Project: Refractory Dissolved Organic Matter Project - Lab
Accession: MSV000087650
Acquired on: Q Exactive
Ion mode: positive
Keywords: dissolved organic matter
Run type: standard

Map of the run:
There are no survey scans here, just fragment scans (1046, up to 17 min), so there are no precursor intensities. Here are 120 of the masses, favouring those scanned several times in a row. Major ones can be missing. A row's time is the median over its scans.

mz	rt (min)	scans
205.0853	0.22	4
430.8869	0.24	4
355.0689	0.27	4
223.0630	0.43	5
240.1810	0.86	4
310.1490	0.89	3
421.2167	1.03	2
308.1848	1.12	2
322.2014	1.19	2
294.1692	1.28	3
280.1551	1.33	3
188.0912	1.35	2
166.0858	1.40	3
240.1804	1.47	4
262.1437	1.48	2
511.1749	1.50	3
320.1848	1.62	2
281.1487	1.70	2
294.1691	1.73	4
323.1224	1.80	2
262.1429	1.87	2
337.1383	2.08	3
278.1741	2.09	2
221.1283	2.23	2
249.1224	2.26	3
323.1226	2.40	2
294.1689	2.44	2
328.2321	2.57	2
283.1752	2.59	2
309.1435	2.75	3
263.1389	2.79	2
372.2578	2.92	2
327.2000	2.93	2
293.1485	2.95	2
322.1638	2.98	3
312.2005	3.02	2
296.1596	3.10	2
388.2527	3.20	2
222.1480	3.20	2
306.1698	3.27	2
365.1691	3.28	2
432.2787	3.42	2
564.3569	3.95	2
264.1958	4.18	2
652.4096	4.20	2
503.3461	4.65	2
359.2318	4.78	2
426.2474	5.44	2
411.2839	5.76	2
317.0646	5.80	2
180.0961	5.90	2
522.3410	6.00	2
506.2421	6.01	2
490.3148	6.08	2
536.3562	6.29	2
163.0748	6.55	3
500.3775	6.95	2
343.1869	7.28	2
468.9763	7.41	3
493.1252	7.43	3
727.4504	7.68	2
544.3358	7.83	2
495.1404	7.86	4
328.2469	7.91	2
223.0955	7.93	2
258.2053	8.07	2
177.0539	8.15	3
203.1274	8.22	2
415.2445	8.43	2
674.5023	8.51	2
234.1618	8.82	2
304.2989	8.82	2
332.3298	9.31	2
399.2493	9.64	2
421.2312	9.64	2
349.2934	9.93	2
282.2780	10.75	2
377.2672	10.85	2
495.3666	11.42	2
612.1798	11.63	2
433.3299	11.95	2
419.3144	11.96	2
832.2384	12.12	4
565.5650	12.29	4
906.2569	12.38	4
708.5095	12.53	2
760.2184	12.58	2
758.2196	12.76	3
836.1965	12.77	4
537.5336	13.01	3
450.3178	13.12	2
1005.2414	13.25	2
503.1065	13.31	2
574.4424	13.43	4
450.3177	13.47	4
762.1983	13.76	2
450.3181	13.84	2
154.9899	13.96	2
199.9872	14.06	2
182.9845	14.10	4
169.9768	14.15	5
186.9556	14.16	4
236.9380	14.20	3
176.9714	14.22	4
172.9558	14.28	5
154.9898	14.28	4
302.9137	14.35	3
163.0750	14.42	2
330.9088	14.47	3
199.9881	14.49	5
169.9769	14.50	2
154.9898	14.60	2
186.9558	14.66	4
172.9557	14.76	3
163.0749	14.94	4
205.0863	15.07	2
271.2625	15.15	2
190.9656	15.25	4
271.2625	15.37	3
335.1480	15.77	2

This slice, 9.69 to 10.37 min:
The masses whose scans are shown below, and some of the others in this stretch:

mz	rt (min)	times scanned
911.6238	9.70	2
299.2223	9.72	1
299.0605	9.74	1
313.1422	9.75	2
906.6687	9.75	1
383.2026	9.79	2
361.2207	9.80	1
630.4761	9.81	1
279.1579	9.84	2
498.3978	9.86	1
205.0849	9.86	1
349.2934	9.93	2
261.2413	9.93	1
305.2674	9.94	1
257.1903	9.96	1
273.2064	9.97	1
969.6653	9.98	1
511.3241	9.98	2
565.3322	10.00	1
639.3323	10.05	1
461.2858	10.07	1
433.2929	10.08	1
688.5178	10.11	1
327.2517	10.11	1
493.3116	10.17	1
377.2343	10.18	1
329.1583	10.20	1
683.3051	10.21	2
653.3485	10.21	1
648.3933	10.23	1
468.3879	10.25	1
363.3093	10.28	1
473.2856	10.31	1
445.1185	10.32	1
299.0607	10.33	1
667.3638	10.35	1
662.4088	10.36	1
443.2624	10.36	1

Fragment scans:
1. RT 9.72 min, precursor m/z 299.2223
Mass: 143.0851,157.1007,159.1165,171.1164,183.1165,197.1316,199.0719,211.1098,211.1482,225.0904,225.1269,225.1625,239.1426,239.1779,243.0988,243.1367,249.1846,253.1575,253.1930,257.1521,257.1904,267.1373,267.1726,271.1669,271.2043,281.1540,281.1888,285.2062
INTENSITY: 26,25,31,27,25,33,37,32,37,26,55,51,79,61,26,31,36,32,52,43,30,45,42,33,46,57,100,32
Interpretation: No annotation.

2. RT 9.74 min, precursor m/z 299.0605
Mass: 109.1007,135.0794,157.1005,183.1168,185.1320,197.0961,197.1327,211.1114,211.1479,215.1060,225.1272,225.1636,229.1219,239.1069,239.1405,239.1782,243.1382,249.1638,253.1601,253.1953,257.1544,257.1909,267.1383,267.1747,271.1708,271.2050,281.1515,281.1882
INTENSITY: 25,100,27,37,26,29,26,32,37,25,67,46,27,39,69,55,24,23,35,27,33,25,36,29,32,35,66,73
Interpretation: No annotation.

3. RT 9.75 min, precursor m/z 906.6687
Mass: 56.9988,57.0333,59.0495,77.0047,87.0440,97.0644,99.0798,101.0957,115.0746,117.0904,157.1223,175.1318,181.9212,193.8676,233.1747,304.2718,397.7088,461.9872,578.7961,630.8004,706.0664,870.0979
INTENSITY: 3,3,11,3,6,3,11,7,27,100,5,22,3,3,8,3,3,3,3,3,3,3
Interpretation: [M+NH4]+ of C45H92O16, probably CC(O)COC(C)COC(C)COC(C)COC(C)COC(C)COC(C)COC(C)COC(C)COC(C)COC(C)COC(C)COC(C)COC(C)COC(C)CO. (p = 0.75). Likely class: Organooxygen compounds.
Chance of each structure for C45H92O16 [M+NH4]+:
- CC(O)COC(C)COC(C)COC(C)COC(C)COC(C)COC(C)COC(C)COC(C)COC(C)COC(C)COC(C)COC(C)COC(C)COC(C)CO: 75%
- other: 25%
Fragment ions:
- 175.1318 = C9H19O3+
- 157.1223 = C9H17O2+
- 117.0904 = C6H13O2+
- 115.0746 = C6H11O2+
- 101.0957 = C6H13O+
- 99.0798 = C6H11O+
- 87.0440 = C4H7O2+
- 59.0495 = C3H7O+

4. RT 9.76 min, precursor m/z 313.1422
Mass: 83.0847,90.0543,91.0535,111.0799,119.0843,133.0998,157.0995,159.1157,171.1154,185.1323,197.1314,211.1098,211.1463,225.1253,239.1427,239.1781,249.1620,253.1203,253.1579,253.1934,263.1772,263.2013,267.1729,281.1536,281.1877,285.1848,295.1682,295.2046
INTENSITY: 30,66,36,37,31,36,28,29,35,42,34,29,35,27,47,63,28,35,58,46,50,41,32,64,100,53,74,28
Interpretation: Composition C19H21O4+; not identified further.

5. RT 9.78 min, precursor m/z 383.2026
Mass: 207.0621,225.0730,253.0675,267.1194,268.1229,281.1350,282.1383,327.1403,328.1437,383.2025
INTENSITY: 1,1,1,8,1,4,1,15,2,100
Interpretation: [M+Na]+ of C18H32O7, probably Tributyl citrate, CCCCOC(=O)CC(O)(CC(=O)OCCCC)C(=O)OCCCC. (p = 0.86). Likely class: Carboxylic acids and derivatives.
Chance of each structure for C18H32O7 [M+Na]+:
- Tributyl citrate, CCCCOC(=O)CC(O)(CC(=O)OCCCC)C(=O)OCCCC: 86%
- tris(2-methylpropyl) 2-hydroxypropane-1,2,3-tricarboxylate, CC(C)COC(=O)CC(O)(CC(=O)OCC(C)C)C(=O)OCC(C)C: 6%
- other: 8%
Fragment ions:
- 383.2025 = C18H32NaO7+ precursor
- 327.1403 = C14H24NaO7+ loss of C4H8
- 281.1350 = C13H22NaO5+
- 267.1194 = C12H20NaO5+
- 207.0621 = C9H12NaO4+

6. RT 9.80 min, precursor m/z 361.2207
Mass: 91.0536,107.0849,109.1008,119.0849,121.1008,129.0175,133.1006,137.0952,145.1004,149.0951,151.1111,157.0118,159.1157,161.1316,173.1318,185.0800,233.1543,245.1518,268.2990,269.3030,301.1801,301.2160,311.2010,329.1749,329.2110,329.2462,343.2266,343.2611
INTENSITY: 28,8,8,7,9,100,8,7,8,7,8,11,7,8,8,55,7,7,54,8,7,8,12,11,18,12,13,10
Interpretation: Comes out with scan 5, and the two masses fit one molecule, C18H32O7, as [M+Na]+ there and [M+H]+ here. [M+H]+ of C18H32O7, probably Tributyl citrate, CCCCOC(=O)CC(O)(CC(=O)OCCCC)C(=O)OCCCC. (p = 0.81). Likely class: Carboxylic acids and derivatives. A better scan would help confirm this.
Chance of each structure for C18H32O7 [M+H]+:
- Tributyl citrate, CCCCOC(=O)CC(O)(CC(=O)OCCCC)C(=O)OCCCC: 81%
- tris(2-methylpropyl) 2-hydroxypropane-1,2,3-tricarboxylate, CC(C)COC(=O)CC(O)(CC(=O)OCC(C)C)C(=O)OCC(C)C: 4%
- other: 15%
Fragment ions:
- 245.1518 = C16H21O2+
- 185.0800 = C9H13O4+
- 173.1318 = C13H17+
- 161.1316 = C12H17+
- 159.1157 = C12H15+
- 157.0118 = C6H5O5+
- 151.1111 = C10H15O+
- 149.0951 = C10H13O+
- 145.1004 = C11H13+
- 137.0952 = C9H13O+
- 133.1006 = C10H13+
- 129.0175 = C5H5O4+
- 121.1008 = C9H13+
- 119.0849 = C9H11+
- 109.1008 = C8H13+
- 107.0849 = C8H11+
- 91.0536 = C7H7+

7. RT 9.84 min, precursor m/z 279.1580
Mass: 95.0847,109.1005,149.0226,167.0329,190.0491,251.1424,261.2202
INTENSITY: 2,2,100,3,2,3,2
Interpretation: Likely formula C16H22O4 ([M+H]+, ion C16H23O4+). (p = 0.98). Likely class: Benzene and substituted derivatives.
Fragment ions:
- 149.0226 = C8H5O3+

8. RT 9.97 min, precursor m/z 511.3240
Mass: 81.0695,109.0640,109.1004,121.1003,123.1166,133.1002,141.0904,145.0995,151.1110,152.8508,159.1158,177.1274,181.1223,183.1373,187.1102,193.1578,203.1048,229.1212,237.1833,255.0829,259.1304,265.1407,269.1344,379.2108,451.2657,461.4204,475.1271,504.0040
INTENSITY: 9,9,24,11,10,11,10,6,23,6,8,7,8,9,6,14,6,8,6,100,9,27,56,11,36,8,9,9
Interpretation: Composition C28H47O8+; not identified further. A better scan would help confirm this.

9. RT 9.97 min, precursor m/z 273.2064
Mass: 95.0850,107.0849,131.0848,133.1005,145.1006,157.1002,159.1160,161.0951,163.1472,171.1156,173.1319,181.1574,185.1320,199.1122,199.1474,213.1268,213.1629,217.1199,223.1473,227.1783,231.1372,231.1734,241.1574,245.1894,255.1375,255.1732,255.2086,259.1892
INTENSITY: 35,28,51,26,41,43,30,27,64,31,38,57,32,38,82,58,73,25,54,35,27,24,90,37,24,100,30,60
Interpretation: Best ion formula, uncertain: C15H29O4+. A better scan would help confirm this.

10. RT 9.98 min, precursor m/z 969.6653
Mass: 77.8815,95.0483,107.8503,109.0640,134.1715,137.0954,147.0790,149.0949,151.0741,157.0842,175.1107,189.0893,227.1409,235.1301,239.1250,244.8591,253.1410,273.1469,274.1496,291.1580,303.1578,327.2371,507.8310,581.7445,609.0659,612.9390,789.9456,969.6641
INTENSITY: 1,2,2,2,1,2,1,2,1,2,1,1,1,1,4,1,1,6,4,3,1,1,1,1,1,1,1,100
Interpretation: Small ions: 149.0949 C10H13O+, 137.0954 C9H13O+, 109.0640 C7H9O+, 95.0483 C6H7O+.

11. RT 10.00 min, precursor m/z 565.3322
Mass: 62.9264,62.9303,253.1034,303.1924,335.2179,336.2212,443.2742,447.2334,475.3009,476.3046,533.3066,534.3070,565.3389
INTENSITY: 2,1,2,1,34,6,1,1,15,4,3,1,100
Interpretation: Losses from the precursor: CH4O to 533.3066.

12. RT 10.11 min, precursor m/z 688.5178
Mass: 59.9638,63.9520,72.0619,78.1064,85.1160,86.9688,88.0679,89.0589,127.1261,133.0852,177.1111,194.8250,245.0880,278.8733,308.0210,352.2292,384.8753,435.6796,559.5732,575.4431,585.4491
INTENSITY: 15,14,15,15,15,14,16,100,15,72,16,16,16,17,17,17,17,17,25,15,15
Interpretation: [M+NH4]+ of C34H70O12; a weak lead is CCCCCCCCCCCCOCCOCCOCCOCCOCCOCCOCCOCCOCCOCCOCCO or something close to it.

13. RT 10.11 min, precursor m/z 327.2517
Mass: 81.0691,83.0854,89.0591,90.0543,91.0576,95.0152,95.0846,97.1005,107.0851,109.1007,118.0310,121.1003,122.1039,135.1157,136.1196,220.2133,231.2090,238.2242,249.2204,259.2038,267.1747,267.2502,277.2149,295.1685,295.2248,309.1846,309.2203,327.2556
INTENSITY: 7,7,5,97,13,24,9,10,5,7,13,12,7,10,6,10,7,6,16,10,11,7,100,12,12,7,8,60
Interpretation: Losses from the precursor: CH4O to 295.2248. Small ions: 135.1157 C10H15+, 121.1003 C9H13+, 109.1007 C8H13+, 107.0851 C8H11+, 97.1005 C7H13+, 95.0846 C7H11+, 90.0543 C3H8NO2+, 89.0591 C4H9O2+, 83.0854 C6H11+, 81.0691 C6H9+.

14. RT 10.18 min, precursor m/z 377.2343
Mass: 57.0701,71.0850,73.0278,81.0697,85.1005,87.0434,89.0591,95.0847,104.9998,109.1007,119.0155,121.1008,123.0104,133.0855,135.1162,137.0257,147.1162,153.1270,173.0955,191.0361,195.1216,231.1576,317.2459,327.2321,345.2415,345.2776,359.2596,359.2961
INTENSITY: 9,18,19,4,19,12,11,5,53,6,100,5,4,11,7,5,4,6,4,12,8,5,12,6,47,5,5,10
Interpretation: Likely formula C19H36O5S ([M+H]+, ion C19H37O5S+). (p = 0.71).
Fragment ions:
- 231.1576 = C12H23O4+
- 195.1216 = C8H19O5+
- 191.0361 = C7H11O4S+
- 153.1270 = C10H17O+
- 137.0257 = C4H9O3S+
- 135.1162 = C10H15+
- 123.0104 = C3H7O3S+
- 121.1008 = C9H13+
- 119.0155 = C4H7O2S+
- 109.1007 = C8H13+
- 104.9998 = C3H5O2S+
- 95.0847 = C7H11+
- 87.0434 = C4H7O2+
- 85.1005 = C6H13+
- 81.0697 = C6H9+
- 73.0278 = C3H5O2+
- 71.0850 = C5H11+
- 57.0701 = C4H9+

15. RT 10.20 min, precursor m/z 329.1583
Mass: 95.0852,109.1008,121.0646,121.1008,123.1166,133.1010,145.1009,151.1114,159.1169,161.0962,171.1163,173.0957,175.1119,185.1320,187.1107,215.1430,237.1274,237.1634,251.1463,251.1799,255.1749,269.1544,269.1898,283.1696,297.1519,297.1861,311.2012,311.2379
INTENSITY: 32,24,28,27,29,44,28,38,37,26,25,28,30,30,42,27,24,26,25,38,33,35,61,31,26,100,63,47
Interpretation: Best ion formula, uncertain: C16H25O7+.

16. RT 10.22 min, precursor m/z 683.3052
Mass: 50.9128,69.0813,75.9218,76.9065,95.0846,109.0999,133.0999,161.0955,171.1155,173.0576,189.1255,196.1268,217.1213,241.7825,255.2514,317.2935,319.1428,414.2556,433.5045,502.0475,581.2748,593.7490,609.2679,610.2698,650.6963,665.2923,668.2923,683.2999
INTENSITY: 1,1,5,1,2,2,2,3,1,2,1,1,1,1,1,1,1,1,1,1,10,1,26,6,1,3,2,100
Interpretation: Best ion formula, uncertain: C38H43N4O8+. (p = 0.83).
Fragment ions:
- 683.2999 = C38H43N4O8+ precursor
- 665.2923 = C38H41N4O7+ loss of H2O
- 609.2679 = C35H37N4O6+ loss of C3H6O2
- 319.1428 = C20H19N2O2+
- 217.1213 = C14H17O2+
- 189.1255 = C13H17O+
- 171.1155 = C13H15+
- 161.0955 = C11H13O+
- 133.0999 = C10H13+
- 109.0999 = C8H13+
- 95.0846 = C7H11+

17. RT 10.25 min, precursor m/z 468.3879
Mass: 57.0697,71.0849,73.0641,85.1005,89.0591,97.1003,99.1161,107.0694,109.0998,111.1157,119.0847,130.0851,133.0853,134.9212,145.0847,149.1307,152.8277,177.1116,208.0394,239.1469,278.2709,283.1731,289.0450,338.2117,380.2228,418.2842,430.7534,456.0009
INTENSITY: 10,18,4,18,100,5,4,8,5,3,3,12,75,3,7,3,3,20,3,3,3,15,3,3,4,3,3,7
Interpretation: [M+NH4]+ of C24H50O7; a weak lead is Hexaethylene glycol monododecyl ether, CCCCCCCCCCCCOCCOCCOCCOCCOCCOCCO or something close to it. (p = 0.52).
Chance of each structure for C24H50O7 [M+NH4]+:
- Hexaethylene glycol monododecyl ether, CCCCCCCCCCCCOCCOCCOCCOCCOCCOCCO: 46%
- other: 54%
Fragment ions:
- 283.1731 = C12H27O7+
- 145.0847 = C7H13O3+
- 109.0998 = C8H13+
- 107.0694 = C4H11O3+
- 97.1003 = C7H13+
- 85.1005 = C6H13+
- 71.0849 = C5H11+
- 57.0697 = C4H9+

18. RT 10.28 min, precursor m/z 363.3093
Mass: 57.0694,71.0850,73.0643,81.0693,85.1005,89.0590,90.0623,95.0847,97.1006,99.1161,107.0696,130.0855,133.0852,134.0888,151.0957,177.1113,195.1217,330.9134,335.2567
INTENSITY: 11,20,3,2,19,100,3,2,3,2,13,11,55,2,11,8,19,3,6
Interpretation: [M+H]+ of C20H42O5; a weak lead is 3,6,9,12-Tetraoxatetracosan-1-ol, CCCCCCCCCCCCOCCOCCOCCOCCO or something close to it. (p = 0.64). Likely class: Organooxygen compounds.
Fragment ions:
- 195.1217 = C8H19O5+
- 151.0957 = C6H15O4+
- 107.0696 = C4H11O3+
- 85.1005 = C6H13+
- 71.0850 = C5H11+
- 57.0694 = C4H9+

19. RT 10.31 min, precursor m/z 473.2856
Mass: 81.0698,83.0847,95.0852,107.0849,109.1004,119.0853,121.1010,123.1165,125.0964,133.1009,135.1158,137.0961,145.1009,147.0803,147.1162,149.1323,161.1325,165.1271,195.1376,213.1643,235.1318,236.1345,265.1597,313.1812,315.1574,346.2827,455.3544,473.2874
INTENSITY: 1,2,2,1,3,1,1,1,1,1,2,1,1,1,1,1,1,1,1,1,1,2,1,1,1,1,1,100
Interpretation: Best ion formula, uncertain: C26H42NaO6+. (p = 0.60).
Fragment ions:
- 473.2874 = C26H42NaO6+ precursor
- 235.1318 = C14H19O3+
- 195.1376 = C12H19O2+
- 165.1271 = C11H17O+
- 161.1325 = C12H17+
- 149.1323 = C11H17+
- 147.1162 = C11H15+
- 147.0803 = C10H11O+
- 145.1009 = C11H13+
- 137.0961 = C9H13O+
- 135.1158 = C10H15+
- 133.1009 = C10H13+
- 123.1165 = C9H15+
- 121.1010 = C9H13+
- 119.0853 = C9H11+
- 109.1004 = C8H13+
- 107.0849 = C8H11+
- 95.0852 = C7H11+
- 83.0847 = C6H11+
- 81.0698 = C6H9+

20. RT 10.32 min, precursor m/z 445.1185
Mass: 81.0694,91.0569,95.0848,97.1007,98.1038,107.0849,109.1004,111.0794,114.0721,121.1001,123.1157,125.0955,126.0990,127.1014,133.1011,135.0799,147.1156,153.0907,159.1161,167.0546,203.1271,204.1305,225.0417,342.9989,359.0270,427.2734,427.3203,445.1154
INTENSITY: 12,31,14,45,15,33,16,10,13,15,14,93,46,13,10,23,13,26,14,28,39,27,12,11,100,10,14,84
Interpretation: Best ion formula, uncertain: C20H26KN2O5S+. A better scan would help confirm this. (p = 0.74).
Fragment ions:
- 445.1154 = C20H26KN2O5S+ precursor
- 225.0417 = C11H10KN2O+
- 203.1271 = C10H19O4+
- 159.1161 = C12H15+
- 153.0907 = C9H13O2+
- 147.1156 = C11H15+
- 135.0799 = C9H11O+
- 133.1011 = C10H13+
- 125.0955 = C8H13O+
- 123.1157 = C9H15+
- 121.1001 = C9H13+
- 111.0794 = C7H11O+
- 109.1004 = C8H13+
- 107.0849 = C8H11+
- 97.1007 = C7H13+
- 95.0848 = C7H11+
- 91.0569 = C4H11S+
- 81.0694 = C6H9+

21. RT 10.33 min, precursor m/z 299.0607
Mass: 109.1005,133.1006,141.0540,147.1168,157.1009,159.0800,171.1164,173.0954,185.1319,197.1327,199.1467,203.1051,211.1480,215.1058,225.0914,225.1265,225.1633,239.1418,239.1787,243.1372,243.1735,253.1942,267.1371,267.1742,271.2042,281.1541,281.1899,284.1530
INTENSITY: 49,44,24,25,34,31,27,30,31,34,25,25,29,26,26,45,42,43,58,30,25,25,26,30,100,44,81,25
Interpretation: No annotation.

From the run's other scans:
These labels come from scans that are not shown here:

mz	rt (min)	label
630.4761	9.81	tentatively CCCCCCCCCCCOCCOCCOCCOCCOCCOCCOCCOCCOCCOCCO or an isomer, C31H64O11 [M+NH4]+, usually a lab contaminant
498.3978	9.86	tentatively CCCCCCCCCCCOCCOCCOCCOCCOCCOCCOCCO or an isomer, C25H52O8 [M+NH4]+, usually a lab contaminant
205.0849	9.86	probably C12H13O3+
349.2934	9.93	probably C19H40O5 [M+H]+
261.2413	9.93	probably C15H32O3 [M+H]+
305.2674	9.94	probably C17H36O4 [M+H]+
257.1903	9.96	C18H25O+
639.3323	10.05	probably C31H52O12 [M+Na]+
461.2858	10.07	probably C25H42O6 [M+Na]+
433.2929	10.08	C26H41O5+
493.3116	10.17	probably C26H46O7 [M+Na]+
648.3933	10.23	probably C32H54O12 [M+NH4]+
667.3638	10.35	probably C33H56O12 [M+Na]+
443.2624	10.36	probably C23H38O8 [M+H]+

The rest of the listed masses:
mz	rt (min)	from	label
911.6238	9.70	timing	probably [M+Na]+ of the molecule that gives 906.6687 (C45H92O16), usually a lab contaminant
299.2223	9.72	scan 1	no label
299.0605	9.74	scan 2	no label
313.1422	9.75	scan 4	probably C19H21O4+
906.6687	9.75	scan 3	likely CC(O)COC(C)COC(C)COC(C)COC(C)COC(C)COC(C)COC(C)COC(C)COC(C)COC(C)COC(C)COC(C)COC(C)COC(C)CO, C45H92O16 [M+NH4]+, usually a lab contaminant
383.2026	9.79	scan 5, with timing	probably [M+Na]+ of the molecule that gives 361.2207 (likely Tributyl citrate), usually a lab contaminant
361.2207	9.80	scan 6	likely Tributyl citrate, C18H32O7 [M+H]+, usually a lab contaminant
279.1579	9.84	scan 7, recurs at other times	probably C16H22O4 [M+H]+ (perhaps background, or a peak's tail)
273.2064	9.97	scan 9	tentatively C15H29O4+
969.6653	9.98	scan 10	no label
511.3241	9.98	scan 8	probably C28H47O8+
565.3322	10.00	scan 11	no label
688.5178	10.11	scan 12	tentatively CCCCCCCCCCCCOCCOCCOCCOCCOCCOCCOCCOCCOCCOCCOCCO or an isomer, C34H70O12 [M+NH4]+, usually a lab contaminant
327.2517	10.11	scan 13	no label
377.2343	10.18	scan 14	probably C19H36O5S [M+H]+
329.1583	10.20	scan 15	tentatively C16H25O7+
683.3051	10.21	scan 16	tentatively C38H43N4O8+
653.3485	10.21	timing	probably [M+Na]+ of the molecule that gives 648.3933 (C32H54O12)
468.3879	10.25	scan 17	tentatively Hexaethylene glycol monododecyl ether or an isomer, C24H50O7 [M+NH4]+, usually a lab contaminant
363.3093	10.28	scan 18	tentatively 3,6,9,12-Tetraoxatetracosan-1-ol or an isomer, C20H42O5 [M+H]+, usually a lab contaminant
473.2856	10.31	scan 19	tentatively C26H42NaO6+
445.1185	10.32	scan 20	tentatively C20H26KN2O5S+
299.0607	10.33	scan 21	no label
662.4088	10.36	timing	probably [M+NH4]+ of the molecule that gives 667.3638 (C33H56O12)

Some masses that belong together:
- At 9.75 min, 2 masses probably come from one molecule, likely CC(O)COC(C)COC(C)COC(C)COC(C)COC(C)COC(C)COC(C)COC(C)COC(C)COC(C)COC(C)COC(C)COC(C)COC(C)CO (C45H92O16), usually a lab contaminant: 906.6687 [M+NH4]+ and 911.6238 [M+Na]+.
- At 9.80 min, 2 masses probably come from one molecule, likely Tributyl citrate (C18H32O7), usually a lab contaminant: 361.2207 [M+H]+ and 383.2026 [M+Na]+.
- At 10.23 min, 2 masses probably come from one molecule, C32H54O12: 648.3933 [M+NH4]+ and 653.3485 [M+Na]+.
- At 10.35 min, 2 masses probably come from one molecule, C33H56O12: 667.3638 [M+Na]+ and 662.4088 [M+NH4]+.